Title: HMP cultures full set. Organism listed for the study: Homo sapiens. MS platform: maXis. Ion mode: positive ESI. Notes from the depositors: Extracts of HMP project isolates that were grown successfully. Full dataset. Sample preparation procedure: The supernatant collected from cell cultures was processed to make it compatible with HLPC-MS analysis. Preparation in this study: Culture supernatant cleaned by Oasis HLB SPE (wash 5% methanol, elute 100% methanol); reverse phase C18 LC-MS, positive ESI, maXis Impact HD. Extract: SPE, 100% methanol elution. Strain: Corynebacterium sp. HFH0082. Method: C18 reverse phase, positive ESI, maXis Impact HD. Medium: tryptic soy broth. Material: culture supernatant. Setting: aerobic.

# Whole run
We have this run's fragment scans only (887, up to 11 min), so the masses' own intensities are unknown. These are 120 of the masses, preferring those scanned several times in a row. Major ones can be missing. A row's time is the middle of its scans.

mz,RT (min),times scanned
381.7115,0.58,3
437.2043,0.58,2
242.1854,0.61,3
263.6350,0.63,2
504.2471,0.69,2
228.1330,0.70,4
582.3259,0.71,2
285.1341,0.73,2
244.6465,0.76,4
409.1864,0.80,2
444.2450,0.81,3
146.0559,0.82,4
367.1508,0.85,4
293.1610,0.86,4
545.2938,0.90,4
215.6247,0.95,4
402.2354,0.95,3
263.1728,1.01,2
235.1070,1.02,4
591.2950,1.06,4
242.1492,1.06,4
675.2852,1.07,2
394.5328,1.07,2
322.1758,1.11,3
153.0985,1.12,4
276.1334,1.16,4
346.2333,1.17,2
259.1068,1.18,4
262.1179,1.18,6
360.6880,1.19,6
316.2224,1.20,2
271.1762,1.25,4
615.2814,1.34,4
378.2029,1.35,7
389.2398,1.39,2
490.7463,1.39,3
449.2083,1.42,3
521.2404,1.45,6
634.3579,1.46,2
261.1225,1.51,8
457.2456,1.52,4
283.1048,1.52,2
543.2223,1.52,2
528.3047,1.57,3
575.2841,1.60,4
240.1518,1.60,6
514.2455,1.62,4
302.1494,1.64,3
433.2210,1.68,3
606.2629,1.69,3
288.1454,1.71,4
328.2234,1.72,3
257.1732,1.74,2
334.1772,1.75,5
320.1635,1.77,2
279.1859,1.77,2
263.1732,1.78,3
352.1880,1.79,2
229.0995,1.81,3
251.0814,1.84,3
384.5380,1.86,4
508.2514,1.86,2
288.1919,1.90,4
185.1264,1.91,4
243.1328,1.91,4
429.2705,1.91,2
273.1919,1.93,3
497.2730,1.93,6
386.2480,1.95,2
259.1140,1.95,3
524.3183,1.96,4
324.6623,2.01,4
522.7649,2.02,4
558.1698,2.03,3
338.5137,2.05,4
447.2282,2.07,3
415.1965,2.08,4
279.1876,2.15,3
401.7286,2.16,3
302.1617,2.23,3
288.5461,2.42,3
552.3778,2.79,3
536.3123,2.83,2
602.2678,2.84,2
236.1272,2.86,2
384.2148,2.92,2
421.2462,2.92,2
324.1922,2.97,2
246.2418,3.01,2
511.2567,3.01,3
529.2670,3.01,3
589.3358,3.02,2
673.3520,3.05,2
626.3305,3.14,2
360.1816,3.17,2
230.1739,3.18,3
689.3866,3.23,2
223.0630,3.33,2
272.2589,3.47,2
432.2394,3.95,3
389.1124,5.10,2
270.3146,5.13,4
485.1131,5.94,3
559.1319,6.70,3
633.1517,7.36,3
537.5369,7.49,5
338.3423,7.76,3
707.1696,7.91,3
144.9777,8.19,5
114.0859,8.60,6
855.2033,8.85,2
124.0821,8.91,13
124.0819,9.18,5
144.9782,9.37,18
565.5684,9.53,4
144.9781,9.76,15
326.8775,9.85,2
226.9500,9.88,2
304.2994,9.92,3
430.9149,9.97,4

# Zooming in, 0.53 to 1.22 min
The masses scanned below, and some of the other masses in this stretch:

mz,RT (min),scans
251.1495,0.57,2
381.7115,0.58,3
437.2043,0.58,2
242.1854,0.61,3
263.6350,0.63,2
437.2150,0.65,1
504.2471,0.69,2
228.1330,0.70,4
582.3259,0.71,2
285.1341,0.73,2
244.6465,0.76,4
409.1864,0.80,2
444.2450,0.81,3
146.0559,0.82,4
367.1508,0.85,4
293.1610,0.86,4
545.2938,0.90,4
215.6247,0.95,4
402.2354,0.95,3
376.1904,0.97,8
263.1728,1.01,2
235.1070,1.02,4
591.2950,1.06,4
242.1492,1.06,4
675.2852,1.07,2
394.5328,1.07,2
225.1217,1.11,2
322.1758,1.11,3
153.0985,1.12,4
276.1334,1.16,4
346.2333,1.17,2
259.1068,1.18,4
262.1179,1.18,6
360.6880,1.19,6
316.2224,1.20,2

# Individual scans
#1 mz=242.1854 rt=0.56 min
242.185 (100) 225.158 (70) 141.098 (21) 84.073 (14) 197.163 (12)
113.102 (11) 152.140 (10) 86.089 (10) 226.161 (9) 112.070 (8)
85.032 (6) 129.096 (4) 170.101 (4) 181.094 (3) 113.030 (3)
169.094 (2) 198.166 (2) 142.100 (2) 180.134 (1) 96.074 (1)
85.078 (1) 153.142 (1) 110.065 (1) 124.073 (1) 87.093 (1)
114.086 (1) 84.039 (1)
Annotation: Ion formula probably C12H24N3O2+. A better scan would help confirm this.

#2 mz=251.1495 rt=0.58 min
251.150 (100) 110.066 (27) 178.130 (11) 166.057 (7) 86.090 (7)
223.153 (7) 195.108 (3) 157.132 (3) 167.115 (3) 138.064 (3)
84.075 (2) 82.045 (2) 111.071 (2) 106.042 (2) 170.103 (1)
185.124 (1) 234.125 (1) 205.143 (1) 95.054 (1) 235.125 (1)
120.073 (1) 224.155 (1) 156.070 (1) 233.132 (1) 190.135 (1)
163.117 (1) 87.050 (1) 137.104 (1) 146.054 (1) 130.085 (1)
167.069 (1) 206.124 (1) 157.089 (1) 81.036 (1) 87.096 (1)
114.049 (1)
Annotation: Ion formula probably C12H19N4O2+.

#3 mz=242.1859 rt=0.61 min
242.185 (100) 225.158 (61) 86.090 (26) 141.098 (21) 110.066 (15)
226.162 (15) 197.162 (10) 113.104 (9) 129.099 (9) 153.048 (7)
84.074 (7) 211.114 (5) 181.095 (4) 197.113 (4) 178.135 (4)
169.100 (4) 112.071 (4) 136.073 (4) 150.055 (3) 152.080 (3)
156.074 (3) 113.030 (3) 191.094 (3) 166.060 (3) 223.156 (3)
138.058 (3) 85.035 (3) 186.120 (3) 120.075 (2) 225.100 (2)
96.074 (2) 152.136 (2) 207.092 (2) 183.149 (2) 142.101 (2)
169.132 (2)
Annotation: Ion formula probably C12H24N3O2+. A better scan would help confirm this.

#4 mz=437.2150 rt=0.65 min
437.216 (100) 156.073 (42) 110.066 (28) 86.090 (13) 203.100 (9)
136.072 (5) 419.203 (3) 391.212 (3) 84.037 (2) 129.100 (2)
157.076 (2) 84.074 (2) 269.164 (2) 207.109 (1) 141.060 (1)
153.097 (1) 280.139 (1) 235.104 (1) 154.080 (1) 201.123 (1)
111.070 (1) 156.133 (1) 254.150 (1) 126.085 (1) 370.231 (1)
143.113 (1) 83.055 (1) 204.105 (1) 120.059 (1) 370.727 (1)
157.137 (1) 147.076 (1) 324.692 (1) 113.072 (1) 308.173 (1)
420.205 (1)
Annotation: Likely formula C19H30N6O7 ([M+H-H2O]+, ion C19H29N6O6+). Class: Polypeptides. A better scan would help confirm this.
Peaks: 136.072: C3H10N3O3+; 419.203: C19H27N6O5+ loss of H2O; 437.216: precursor
Possible structures for C19H30N6O7 [M+H-H2O]+ (probability): CCC(C)C(NC(=O)CNC(=O)C(N)CCC(=O)O)C(=O)NC(Cc1cnc[nH]1)C(=O)O (in silico) (0.11); none of these (0.89)

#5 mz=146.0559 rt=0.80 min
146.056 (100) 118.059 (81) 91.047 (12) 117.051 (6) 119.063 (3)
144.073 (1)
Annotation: Ion formula probably C4H8N3O3+. May be an in-source fragment.

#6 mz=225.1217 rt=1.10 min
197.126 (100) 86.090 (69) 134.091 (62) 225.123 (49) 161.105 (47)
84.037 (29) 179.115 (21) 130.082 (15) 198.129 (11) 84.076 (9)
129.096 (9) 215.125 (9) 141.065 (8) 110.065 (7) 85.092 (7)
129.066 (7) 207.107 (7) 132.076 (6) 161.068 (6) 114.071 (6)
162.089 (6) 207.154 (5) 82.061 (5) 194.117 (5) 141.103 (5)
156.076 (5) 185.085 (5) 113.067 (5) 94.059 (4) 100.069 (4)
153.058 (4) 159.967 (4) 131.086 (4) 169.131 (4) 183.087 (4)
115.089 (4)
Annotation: The ion is C11H17N2O3+. A better scan would help confirm this.

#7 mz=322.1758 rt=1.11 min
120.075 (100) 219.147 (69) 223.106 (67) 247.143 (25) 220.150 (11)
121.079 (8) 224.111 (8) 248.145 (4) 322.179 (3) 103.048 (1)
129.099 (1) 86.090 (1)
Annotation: [M+H]+ of C16H23N3O4; probably Val-Phe-Gly, CC(C)C(N)C(=O)NC(Cc1ccccc1)C(=O)NCC(=O)O or a near isomer. A better scan would help confirm this.
Peaks: 120.075: C3H10N3O2+; 219.147: C13H19N2O+; 223.106: C11H15N2O3+ loss of C5H9NO; 247.143: C14H19N2O2+ loss of C2H5NO2; 322.179: precursor

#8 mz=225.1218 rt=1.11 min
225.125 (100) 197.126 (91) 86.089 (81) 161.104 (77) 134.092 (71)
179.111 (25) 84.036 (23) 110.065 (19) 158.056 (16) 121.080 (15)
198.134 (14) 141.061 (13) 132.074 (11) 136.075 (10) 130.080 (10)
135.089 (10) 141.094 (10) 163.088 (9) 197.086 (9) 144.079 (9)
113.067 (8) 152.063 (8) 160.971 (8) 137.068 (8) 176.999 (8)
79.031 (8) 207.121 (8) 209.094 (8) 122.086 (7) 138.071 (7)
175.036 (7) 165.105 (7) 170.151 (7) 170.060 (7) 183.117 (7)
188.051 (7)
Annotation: Ion formula probably C11H17N2O3+. A better scan would help confirm this. Some main peaks are unassigned, so the spectrum may be mixed.

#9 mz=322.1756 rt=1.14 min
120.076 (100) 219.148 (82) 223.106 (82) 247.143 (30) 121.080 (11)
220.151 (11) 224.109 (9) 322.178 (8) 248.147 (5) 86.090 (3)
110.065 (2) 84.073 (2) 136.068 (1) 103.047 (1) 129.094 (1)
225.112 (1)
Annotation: [M+H]+ of C16H23N3O4; probably Val-Phe-Gly, CC(C)C(N)C(=O)NC(Cc1ccccc1)C(=O)NCC(=O)O or a near isomer. Class: Polypeptides.
Peaks: 120.076: C3H10N3O2+; 219.148: C13H19N2O+; 223.106: C11H15N2O3+ loss of C5H9NO; 247.143: C14H19N2O2+ loss of C2H5NO2; 322.178: precursor

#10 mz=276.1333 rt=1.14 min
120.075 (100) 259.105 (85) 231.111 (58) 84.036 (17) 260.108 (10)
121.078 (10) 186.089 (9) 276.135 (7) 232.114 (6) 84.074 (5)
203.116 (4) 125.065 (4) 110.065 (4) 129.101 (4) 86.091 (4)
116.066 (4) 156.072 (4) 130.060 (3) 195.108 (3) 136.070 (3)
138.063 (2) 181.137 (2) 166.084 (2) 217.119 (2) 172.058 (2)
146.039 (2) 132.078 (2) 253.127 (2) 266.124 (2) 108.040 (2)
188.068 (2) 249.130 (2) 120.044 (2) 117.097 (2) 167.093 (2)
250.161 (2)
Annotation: Ion formula probably C14H18N3O3+.
Peaks: 120.075: C3H10N3O2+; 186.089: C12H12NO+ loss of C2H6N2O2; 203.116: C12H15N2O+ loss of C2H3NO2; 231.111: C13H15N2O2+ loss of CH3NO; 259.105: C14H15N2O3+ loss of NH3; 276.135: precursor
Possible structures for C14H17N3O3 [M+H]+ (probability): Cyclo(S-Phe-S-Gln), NC(=O)CCC1NC(=O)C(Cc2ccccc2)NC1=O (0.45); none of these (0.55)

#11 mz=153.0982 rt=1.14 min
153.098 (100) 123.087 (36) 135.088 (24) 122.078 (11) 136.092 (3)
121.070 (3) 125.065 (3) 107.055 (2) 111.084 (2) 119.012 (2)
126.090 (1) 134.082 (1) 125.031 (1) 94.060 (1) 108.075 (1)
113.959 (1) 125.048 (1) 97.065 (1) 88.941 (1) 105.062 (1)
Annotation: Losses from the precursor: H2O to 135.088, CH2O to 123.087.

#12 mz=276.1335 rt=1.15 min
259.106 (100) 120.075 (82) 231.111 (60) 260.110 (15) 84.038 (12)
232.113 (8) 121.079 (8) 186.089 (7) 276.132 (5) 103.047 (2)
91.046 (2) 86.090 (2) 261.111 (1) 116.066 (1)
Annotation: Ion formula probably C14H18N3O3+.
Peaks: 120.075: C3H10N3O2+; 231.111: C13H15N2O2+ loss of CH3NO; 259.106: C14H15N2O3+ loss of NH3; 276.132: precursor
Possible structures for C14H17N3O3 [M+H]+ (probability): Cyclo(S-Phe-S-Gln), NC(=O)CCC1NC(=O)C(Cc2ccccc2)NC1=O (0.45); none of these (0.55)

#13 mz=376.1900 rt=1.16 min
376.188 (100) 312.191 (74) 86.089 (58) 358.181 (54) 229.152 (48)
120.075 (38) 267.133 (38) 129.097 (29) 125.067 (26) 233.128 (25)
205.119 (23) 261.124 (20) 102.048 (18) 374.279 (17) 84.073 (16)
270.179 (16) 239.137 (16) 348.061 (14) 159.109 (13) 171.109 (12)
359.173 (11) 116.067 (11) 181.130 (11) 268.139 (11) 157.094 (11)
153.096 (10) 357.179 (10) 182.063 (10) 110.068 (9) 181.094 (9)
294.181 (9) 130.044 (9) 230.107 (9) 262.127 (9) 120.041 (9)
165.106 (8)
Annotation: Likely formula C16H29N3O5S ([M+H]+, ion C16H30N3O5S+). A better scan would help confirm this.
Peaks: 120.075: C3H10N3O2+; 130.044: C4H8N3S+; 165.106: C6H17N2OS+; 182.063: C9H12NOS+; 205.119: C8H17N2O4+; 229.152: C11H21N2O3+; 233.128: C13H17N2O2+; 239.137: C12H19N2O3+; 267.133: C13H19N2O4+; 268.139: C13H20N2O4+•; 270.179: C13H24N3O3+; 294.181: C15H24N3O3+; 312.191: C15H26N3O4+ loss of CH4OS; 358.181: C16H28N3O4S+ loss of H2O; 376.188: precursor

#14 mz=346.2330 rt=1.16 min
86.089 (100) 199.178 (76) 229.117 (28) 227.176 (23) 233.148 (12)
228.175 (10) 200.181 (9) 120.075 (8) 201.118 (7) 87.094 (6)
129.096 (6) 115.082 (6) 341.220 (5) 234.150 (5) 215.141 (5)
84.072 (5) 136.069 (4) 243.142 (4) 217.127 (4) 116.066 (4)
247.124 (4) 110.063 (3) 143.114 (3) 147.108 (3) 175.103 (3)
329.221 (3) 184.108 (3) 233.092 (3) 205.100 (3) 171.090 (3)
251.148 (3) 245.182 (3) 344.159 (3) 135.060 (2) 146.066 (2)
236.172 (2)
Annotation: Ion formula probably C16H32N3O5+. A better scan would help confirm this.

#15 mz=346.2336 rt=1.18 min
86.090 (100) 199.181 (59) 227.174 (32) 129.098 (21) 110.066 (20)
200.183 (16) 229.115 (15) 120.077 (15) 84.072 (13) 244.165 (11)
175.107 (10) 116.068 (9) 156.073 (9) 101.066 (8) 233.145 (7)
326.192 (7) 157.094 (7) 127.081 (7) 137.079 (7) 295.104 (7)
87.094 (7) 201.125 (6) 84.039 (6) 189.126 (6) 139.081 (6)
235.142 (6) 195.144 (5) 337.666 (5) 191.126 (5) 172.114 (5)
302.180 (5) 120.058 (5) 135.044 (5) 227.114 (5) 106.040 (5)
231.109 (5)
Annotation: Ion formula probably C16H32N3O5+. A better scan would help confirm this. Some main peaks are unassigned, so the spectrum may be mixed.

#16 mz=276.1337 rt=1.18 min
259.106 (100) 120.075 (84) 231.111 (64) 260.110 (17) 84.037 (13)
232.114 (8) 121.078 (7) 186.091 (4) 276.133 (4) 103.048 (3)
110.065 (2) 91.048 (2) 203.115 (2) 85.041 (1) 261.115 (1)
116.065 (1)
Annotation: Ion formula probably C14H18N3O3+.
Peaks: 120.075: C3H10N3O2+; 186.091: C12H12NO+ loss of C2H6N2O2; 231.111: C13H15N2O2+ loss of CH3NO; 259.106: C14H15N2O3+ loss of NH3; 276.133: precursor
Possible structures for C14H17N3O3 [M+H]+ (probability): Cyclo(S-Phe-S-Gln), NC(=O)CCC1NC(=O)C(Cc2ccccc2)NC1=O (0.45); none of these (0.55)

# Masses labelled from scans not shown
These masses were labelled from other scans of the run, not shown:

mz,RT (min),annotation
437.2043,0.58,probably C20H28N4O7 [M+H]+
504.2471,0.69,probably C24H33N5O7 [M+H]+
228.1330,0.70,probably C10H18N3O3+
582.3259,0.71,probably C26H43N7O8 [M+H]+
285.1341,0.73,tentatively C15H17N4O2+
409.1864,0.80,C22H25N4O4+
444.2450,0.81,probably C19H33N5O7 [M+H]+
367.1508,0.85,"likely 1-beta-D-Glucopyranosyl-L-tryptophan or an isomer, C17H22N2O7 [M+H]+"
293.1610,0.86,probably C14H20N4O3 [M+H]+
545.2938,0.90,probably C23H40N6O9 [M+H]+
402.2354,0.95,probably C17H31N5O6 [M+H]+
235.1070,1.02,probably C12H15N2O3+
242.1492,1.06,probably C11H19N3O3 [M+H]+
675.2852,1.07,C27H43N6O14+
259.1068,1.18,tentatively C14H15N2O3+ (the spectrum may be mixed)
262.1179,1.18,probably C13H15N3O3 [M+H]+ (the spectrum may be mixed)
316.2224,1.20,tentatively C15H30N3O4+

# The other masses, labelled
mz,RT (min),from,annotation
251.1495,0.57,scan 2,tentatively C12H19N4O2+
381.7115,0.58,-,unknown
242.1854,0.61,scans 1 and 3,tentatively C12H24N3O2+
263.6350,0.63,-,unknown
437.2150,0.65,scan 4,probably C19H30N6O7 [M+H-H2O]+
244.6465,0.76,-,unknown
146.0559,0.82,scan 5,tentatively C4H8N3O3+
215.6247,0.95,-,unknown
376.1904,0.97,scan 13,probably C16H29N3O5S [M+H]+
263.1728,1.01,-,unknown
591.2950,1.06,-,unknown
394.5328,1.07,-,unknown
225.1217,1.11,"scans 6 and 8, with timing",probably [M+H-NH3]+ of the molecule that gives 242.1492 (C11H19N3O3)
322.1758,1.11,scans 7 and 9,"likely Val-Phe-Gly or an isomer, C16H23N3O4 [M+H]+"
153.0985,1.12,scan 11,unknown
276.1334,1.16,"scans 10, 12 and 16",tentatively C14H18N3O3+
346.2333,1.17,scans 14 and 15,tentatively C16H32N3O5+
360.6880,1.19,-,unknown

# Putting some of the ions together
- At 1.06 min, 2 masses probably come from one molecule, C11H19N3O3: 242.1492 [M+H]+ and 225.1217 [M+H-NH3]+.